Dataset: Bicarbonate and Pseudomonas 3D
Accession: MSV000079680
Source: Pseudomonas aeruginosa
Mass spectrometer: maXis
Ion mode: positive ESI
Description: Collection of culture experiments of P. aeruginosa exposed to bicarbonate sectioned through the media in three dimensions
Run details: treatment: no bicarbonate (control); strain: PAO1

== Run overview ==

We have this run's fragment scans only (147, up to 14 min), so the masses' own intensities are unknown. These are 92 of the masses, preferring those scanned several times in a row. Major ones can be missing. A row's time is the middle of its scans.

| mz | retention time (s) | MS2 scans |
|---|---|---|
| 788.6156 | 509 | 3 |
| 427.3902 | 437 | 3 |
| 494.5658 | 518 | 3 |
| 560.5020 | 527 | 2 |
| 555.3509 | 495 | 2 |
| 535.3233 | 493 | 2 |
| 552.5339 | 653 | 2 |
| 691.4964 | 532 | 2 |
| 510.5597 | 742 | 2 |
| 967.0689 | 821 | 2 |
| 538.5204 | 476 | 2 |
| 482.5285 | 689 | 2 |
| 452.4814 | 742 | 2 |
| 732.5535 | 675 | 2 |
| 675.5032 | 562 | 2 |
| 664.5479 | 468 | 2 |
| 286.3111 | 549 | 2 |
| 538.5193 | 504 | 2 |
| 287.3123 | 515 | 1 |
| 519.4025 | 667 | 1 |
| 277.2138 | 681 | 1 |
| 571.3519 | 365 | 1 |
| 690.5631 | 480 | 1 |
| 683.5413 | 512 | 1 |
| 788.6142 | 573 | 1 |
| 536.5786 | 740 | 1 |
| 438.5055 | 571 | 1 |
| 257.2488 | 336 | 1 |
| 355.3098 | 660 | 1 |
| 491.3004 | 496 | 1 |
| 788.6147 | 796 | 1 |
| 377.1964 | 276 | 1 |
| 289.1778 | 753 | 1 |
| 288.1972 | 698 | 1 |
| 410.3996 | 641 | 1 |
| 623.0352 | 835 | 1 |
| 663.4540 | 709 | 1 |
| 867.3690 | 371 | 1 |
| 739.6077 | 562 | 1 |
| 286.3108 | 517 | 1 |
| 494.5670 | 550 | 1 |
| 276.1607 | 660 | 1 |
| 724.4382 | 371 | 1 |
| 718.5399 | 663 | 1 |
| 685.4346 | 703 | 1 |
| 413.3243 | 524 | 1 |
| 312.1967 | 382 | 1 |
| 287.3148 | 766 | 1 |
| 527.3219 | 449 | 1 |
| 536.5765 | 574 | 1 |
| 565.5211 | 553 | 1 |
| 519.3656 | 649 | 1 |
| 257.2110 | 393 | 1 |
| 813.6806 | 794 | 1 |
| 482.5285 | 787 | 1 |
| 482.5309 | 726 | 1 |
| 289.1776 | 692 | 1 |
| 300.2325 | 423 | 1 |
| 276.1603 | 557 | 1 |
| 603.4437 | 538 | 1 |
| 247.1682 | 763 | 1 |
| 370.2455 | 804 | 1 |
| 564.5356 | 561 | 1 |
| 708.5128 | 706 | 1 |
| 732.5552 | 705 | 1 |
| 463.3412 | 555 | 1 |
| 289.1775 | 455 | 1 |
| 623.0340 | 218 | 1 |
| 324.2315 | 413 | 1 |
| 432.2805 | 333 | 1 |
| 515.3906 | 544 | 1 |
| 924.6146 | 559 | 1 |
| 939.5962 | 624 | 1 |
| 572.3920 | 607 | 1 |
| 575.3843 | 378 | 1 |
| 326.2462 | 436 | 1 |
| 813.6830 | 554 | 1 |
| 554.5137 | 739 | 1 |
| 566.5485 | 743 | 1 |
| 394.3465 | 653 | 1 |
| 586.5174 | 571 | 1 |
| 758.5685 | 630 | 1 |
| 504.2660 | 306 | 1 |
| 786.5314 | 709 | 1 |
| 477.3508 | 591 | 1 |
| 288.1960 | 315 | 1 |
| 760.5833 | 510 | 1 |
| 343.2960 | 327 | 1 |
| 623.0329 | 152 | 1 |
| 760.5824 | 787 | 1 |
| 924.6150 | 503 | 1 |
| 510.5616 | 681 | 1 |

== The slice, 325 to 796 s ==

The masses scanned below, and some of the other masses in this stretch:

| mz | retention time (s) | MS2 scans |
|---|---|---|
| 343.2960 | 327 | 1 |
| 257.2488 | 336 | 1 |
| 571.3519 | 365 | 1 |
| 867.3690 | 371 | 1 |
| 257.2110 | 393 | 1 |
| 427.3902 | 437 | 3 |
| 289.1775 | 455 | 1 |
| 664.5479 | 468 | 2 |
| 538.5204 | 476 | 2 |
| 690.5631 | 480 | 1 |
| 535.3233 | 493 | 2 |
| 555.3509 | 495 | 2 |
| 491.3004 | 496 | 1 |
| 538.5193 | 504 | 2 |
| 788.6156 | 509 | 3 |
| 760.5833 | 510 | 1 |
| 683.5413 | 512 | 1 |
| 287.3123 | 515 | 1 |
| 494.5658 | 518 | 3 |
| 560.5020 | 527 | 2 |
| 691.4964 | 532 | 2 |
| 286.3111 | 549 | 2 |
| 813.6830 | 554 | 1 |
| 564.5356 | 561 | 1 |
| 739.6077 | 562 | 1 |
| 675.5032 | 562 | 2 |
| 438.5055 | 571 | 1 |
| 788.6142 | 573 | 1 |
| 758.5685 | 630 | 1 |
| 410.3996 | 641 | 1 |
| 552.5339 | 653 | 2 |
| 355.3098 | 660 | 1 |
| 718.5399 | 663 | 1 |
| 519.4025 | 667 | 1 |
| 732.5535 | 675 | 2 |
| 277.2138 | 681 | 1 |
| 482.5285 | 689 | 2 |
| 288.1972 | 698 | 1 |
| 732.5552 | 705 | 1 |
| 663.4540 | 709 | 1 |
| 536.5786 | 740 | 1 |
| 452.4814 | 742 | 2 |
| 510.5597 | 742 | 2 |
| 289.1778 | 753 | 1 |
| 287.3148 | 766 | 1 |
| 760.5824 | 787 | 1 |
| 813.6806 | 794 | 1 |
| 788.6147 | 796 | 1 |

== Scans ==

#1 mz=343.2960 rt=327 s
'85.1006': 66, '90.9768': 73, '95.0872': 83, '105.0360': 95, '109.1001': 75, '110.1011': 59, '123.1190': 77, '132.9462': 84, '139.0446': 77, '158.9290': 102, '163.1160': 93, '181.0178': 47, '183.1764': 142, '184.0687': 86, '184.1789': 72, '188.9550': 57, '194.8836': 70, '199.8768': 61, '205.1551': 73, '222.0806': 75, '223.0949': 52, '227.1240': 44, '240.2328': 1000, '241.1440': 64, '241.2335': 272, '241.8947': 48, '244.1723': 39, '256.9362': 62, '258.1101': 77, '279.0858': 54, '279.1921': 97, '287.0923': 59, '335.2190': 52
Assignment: Ion formula C19H39N2O3+; adduct and structure open. Class: Carboxylic acids and derivatives.
Assigned peaks:
  240.2328 = C15H30NO+ loss of C4H9NO2
  205.1551 = C9H21N2O3+ loss of C10H18
  109.1001 = C8H13+
  85.1006 = C6H13+

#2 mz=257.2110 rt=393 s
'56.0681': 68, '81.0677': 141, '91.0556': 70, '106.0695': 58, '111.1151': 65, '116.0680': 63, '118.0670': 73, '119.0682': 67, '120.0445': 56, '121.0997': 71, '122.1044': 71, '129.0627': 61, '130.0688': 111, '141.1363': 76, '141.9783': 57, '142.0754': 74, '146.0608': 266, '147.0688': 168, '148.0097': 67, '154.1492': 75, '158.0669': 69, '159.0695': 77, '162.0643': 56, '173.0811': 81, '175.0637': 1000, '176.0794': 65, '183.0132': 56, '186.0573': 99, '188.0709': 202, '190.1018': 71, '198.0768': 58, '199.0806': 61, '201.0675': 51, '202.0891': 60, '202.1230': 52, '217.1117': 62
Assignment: Best ion formula, uncertain: C15H29O3+. Some main peaks are unassigned, so the spectrum may be mixed.

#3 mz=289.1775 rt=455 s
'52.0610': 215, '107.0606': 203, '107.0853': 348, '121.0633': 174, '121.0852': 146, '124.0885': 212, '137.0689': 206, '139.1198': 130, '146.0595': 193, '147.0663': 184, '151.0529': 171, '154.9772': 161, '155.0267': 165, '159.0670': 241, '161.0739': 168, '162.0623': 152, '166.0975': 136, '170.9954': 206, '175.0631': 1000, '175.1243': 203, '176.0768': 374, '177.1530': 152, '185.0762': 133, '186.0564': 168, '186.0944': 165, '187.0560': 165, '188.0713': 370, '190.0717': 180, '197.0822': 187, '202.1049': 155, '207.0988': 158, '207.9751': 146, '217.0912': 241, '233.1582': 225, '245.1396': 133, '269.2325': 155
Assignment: By mass alone: 121.0852 C5H13O3+, 107.0853 C8H11+. No formula scored well. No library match.

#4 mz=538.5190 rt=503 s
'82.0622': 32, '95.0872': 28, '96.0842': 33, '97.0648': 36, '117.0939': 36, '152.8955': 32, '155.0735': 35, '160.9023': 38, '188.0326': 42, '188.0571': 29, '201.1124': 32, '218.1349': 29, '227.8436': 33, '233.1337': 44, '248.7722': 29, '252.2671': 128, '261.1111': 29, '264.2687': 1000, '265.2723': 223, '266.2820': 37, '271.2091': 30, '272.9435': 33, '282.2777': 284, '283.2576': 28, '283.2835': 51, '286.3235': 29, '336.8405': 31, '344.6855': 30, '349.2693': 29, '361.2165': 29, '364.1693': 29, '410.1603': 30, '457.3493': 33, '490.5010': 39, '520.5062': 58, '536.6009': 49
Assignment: ceramide; Cer 18:1;O2/16:0; C34H67NO3; [M+H]+.
Assigned peaks:
  520.5062 = C34H66NO2+ loss of H2O
  282.2777 = C18H36NO+
  264.2687 = C18H34N+
  252.2671 = C17H34N+

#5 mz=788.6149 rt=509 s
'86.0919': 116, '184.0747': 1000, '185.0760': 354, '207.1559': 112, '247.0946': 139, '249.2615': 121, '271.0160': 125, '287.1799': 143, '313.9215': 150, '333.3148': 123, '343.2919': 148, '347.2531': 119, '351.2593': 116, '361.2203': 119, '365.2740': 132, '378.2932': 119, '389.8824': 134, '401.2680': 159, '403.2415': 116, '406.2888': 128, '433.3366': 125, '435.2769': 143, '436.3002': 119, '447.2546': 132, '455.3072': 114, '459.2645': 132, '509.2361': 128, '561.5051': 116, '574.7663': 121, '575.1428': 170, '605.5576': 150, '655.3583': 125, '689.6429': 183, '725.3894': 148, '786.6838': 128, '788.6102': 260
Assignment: Fragments are those of a phosphatidylcholine. Mass fits PC 36:1, C44H86NO8P, as [M+H]+.
Assigned peaks:
  788.6102 = C44H87NO8P+ (precursor)
  605.5576 = C36H78O4P+ loss of C8H9NO4
  333.3148 = C23H41O+
  287.1799 = C22H23+
  184.0747 = C12H10NO+

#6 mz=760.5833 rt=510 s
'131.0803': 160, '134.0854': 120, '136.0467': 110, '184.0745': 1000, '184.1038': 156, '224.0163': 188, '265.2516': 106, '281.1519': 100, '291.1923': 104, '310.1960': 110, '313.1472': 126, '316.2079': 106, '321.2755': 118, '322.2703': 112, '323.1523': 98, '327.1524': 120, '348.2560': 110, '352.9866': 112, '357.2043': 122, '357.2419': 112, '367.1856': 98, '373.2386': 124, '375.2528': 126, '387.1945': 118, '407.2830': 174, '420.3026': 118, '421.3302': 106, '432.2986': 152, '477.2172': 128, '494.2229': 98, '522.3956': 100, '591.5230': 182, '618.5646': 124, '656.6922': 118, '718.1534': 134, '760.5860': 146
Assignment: PC 34:1, C42H82NO8P, [M+H]+; phosphatidylcholine by its class-specific fragments.
Assigned peaks:
  760.5860 = C42H83NO8P+ (precursor)
  421.3302 = C26H45O4+
  375.2528 = C23H35O4+
  373.2386 = C23H33O4+
  367.1856 = C16H32O7P+
  316.2079 = C23H26N+
  265.2516 = C18H33O+

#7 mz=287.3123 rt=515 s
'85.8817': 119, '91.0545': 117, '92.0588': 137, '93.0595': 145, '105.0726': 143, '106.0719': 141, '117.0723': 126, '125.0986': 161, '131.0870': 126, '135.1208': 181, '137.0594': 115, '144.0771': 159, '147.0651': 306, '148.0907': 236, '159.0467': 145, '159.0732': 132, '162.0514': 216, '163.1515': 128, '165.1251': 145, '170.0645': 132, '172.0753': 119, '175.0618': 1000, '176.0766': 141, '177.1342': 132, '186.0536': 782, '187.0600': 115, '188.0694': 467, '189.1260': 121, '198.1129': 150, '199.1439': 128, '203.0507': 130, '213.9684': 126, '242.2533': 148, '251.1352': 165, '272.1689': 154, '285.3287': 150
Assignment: Losses from the precursor: C2H7N to 242.2533. No formula scored well. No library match.

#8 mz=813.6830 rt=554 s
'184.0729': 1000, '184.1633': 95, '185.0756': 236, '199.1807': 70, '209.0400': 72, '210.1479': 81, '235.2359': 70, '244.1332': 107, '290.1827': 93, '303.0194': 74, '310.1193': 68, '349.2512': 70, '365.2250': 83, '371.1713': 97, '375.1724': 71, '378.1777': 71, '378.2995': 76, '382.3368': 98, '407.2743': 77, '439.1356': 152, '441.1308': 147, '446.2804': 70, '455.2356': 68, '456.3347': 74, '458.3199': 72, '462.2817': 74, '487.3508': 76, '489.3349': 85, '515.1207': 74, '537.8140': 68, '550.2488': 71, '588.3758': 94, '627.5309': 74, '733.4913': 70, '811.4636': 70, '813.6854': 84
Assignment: SM 42:2;O2, C47H93N2O6P, [M+H]+; sphingomyelin by its class-specific fragments.
Assigned peaks:
  813.6854 = C47H94N2O6P+ (precursor)
  489.3349 = C26H50O6P+
  487.3508 = C27H52O5P+
  378.2995 = C23H40NO3+
  310.1193 = C15H21NO4P+
  244.1332 = C15H18NO2+
  210.1479 = C12H20NO2+
  199.1807 = C11H23N2O+
  184.0729 = C5H15NO4P+

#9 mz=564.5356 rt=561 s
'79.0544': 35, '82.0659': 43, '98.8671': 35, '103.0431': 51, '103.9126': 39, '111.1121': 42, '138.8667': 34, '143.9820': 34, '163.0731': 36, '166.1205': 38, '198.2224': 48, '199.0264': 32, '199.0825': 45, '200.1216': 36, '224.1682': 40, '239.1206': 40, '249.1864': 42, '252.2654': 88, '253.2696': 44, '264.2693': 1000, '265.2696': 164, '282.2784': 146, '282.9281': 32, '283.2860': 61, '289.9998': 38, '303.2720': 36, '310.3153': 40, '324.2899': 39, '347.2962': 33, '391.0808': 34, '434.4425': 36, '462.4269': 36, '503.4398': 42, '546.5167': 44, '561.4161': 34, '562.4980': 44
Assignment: [M+H]+ of Cer 18:1;O2/18:1, C36H69NO3 (rule-based lipid annotation).
Assigned peaks:
  282.2784 = C18H36NO+
  264.2693 = C18H34N+
  249.1864 = C16H25O2+
  198.2224 = C13H28N+
  82.0659 = C5H8N+

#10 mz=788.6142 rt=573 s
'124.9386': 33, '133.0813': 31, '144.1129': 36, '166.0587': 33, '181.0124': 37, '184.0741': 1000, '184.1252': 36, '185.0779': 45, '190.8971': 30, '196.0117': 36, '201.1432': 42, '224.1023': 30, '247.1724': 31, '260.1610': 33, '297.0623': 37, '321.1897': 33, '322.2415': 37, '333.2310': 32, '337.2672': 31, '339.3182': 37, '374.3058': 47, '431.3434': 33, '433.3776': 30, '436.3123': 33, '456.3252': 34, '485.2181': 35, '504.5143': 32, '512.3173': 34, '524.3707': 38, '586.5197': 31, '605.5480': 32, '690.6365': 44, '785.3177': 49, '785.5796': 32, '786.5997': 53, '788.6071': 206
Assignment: Lipid: PC 36:1 (C44H86NO8P, [M+H]+). Sum composition; the individual chains are not resolved.
Assigned peaks:
  788.6071 = C44H87NO8P+ (precursor)
  690.6365 = C44H84NO4+ loss of H3PO4
  374.3058 = C24H40NO2+

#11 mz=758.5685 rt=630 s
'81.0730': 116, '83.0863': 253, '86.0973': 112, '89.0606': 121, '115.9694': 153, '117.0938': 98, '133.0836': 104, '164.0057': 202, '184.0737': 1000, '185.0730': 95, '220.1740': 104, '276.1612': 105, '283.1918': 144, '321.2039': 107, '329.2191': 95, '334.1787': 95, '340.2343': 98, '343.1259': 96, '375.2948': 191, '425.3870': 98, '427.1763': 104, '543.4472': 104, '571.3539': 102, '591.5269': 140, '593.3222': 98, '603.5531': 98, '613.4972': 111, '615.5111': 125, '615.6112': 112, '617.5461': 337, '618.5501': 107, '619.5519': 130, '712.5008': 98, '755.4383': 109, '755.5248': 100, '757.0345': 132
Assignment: Best ion formula, uncertain: C42H81NO8P+. Class: Glycerophospholipids.
Assigned peaks:
  617.5461 = C40H73O4+ loss of C2H8NO4P
  615.5111 = C36H72O5P+ loss of C6H9NO3
  321.2039 = C19H29O4+
  283.1918 = C16H27O4+
  276.1612 = C16H22NO3+
  184.0737 = C5H15NO4P+
  86.0973 = C5H12N+
  83.0863 = C6H11+

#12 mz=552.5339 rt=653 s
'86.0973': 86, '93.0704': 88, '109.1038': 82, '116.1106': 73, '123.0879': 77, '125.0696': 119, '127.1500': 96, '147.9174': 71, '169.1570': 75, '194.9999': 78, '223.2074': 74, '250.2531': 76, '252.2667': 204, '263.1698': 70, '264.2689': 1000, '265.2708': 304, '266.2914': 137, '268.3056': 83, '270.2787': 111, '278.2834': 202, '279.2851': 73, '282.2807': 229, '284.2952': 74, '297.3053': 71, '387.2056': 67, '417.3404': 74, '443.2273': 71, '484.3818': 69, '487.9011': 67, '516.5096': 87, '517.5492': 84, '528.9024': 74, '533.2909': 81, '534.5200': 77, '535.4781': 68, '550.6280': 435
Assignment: Fragments are those of a ceramide. Mass fits Cer 18:1;O2/17:0, C35H69NO3, as [M+H]+.
Assigned peaks:
  534.5200 = C35H68NO2+ loss of H2O
  516.5096 = C35H66NO+ loss of 2 H2O
  284.2952 = C18H38NO+
  282.2807 = C18H36NO+
  278.2834 = C19H36N+
  270.2787 = C17H36NO+
  264.2689 = C18H34N+
  252.2667 = C17H34N+
  250.2531 = C17H32N+
  93.0704 = C7H9+

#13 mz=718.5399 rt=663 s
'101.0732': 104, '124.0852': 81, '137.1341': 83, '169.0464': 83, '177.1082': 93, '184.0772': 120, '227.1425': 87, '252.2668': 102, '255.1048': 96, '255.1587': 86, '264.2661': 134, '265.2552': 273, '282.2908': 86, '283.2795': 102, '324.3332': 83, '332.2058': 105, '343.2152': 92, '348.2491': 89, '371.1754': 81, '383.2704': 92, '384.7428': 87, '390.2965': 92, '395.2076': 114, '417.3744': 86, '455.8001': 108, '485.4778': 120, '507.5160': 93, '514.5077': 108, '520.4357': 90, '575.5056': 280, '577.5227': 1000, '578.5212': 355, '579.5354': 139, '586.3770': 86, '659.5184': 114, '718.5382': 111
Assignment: Ion formula C39H77NO8P+; adduct and structure open. Class: Glycerophospholipids.
Assigned peaks:
  718.5382 = C39H77NO8P+ (precursor)
  579.5354 = C37H71O4+ loss of C2H6NO4P
  577.5227 = C37H69O4+ loss of C2H8NO4P
  575.5056 = C37H67O4+
  520.4357 = C32H58NO4+
  507.5160 = C34H67O2+
  417.3744 = C28H49O2+
  371.1754 = C22H28O3P+
  264.2661 = C18H34N+
  255.1587 = C14H23O4+
  252.2668 = C17H34N+
  227.1425 = C16H19O+

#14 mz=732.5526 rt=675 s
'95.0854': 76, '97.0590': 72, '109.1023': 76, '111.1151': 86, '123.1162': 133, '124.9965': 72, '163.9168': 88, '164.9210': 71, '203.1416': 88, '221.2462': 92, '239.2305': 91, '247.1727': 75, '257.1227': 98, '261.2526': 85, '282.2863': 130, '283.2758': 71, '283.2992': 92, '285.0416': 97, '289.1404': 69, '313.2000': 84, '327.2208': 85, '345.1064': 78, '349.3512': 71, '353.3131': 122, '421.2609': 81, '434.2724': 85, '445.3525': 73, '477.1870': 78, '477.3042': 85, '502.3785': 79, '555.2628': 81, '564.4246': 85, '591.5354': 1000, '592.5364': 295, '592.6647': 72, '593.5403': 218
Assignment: Ion formula C40H79NO8P+; adduct and structure open. Class: Glycerophospholipids.
Assigned peaks:
  591.5354 = C38H71O4+ loss of C2H8NO4P
  345.1064 = C15H22O7P+
  313.2000 = C17H29O5+
  289.1404 = C10H26O7P+
  283.2992 = C19H39O+
  203.1416 = C14H19O+
  123.1162 = C9H15+
  109.1023 = C8H13+
  95.0854 = C7H11+

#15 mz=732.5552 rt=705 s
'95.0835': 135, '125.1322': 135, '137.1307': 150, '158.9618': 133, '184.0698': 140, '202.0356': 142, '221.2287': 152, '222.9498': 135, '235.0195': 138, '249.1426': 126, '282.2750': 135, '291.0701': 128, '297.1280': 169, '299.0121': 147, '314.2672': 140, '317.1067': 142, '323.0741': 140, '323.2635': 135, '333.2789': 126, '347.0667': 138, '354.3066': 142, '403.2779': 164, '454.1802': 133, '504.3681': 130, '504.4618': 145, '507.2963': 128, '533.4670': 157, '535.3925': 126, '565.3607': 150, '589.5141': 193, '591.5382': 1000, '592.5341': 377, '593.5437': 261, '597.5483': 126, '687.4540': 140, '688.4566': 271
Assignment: Best ion formula, uncertain: C40H79NO8P+.

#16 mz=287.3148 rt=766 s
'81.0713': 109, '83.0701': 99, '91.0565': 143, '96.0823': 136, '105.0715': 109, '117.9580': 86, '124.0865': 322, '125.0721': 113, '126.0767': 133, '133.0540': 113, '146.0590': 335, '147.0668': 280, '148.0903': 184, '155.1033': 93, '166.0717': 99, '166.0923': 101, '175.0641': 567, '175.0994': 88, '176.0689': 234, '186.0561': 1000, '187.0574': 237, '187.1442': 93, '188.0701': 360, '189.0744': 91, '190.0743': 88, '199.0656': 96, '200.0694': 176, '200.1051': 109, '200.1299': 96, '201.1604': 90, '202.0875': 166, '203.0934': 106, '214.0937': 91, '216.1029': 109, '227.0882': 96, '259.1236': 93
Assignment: No formula scored well. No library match.

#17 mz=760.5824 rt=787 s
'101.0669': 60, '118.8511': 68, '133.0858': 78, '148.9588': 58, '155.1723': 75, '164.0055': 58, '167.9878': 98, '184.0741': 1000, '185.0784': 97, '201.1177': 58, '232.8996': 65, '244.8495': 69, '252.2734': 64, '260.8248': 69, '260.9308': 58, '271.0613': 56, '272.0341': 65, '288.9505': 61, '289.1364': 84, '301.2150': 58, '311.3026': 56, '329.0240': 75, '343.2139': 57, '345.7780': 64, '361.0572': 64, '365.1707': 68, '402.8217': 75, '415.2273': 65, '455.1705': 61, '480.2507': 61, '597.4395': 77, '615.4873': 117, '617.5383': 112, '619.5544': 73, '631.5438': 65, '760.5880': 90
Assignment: phosphatidylcholine; PC 34:1; C42H82NO8P; [M+H]+.
Assigned peaks:
  760.5880 = C42H83NO8P+ (precursor)
  631.5438 = C37H76O5P+ loss of C5H7NO3
  615.4873 = C39H68O3P+
  365.1707 = C16H30O7P+
  301.2150 = C20H29O2+

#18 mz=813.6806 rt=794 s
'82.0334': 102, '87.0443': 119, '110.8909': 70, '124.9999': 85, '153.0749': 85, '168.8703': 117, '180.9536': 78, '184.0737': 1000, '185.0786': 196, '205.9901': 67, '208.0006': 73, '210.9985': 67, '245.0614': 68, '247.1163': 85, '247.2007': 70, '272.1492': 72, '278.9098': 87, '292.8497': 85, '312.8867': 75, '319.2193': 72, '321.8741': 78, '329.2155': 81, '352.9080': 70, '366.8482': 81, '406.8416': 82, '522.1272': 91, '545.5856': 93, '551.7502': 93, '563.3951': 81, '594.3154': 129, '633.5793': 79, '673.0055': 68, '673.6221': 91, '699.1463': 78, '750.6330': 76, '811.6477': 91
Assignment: Lipid: SM 42:2;O2 (C47H93N2O6P, [M+H]+).
Assigned peaks:
  247.2007 = C12H27N2O3+
  208.0006 = C5H7NO6P+
  184.0737 = C5H15NO4P+
  124.9999 = C2H6O4P+
  87.0443 = C4H7O2+

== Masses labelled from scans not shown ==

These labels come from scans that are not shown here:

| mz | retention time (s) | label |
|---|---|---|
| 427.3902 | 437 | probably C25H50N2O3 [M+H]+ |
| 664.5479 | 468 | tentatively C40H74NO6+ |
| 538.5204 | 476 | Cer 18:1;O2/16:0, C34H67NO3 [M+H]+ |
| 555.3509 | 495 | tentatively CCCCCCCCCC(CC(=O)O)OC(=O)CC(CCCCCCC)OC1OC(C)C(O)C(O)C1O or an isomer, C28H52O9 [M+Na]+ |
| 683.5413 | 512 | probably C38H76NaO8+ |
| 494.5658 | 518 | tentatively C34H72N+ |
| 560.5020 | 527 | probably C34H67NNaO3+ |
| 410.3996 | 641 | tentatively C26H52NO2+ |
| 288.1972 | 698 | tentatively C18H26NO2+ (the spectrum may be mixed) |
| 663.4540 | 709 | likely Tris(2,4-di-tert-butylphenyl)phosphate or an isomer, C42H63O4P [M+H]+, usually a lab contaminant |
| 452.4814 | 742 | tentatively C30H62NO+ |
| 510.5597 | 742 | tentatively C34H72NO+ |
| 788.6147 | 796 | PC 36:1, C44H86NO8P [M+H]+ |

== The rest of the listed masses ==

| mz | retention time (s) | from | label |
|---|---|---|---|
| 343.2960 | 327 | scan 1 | C19H39N2O3+ |
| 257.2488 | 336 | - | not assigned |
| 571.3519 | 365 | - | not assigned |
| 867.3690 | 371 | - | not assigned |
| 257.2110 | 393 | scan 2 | tentatively C15H29O3+ (the spectrum may be mixed) |
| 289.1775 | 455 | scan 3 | not assigned |
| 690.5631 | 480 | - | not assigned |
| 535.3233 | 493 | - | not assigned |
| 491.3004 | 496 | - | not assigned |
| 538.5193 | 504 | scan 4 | Cer 18:1;O2/16:0, C34H67NO3 [M+H]+ |
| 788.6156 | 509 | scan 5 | PC 36:1, C44H86NO8P [M+H]+ |
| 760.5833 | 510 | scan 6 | PC 34:1, C42H82NO8P [M+H]+ |
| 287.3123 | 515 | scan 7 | not assigned |
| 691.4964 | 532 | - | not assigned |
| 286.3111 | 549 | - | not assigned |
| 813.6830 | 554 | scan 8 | SM 42:2;O2, C47H93N2O6P [M+H]+ |
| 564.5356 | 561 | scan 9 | Cer 18:1;O2/18:1, C36H69NO3 [M+H]+ |
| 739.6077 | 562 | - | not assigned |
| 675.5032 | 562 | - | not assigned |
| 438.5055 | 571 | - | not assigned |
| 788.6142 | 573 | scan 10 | PC 36:1, C44H86NO8P [M+H]+ |
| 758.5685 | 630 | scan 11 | tentatively C42H81NO8P+ |
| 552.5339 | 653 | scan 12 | Cer 18:1;O2/17:0, C35H69NO3 [M+H]+ |
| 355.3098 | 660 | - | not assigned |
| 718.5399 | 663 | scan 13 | C39H77NO8P+ |
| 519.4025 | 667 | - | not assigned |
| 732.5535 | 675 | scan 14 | C40H79NO8P+ |
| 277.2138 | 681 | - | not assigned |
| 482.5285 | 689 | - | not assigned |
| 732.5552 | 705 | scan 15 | tentatively C40H79NO8P+ |
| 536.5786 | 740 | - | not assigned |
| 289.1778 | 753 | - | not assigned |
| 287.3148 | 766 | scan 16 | not assigned |
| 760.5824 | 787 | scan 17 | PC 34:1, C42H82NO8P [M+H]+ |
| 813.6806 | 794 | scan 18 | SM 42:2;O2, C47H93N2O6P [M+H]+ |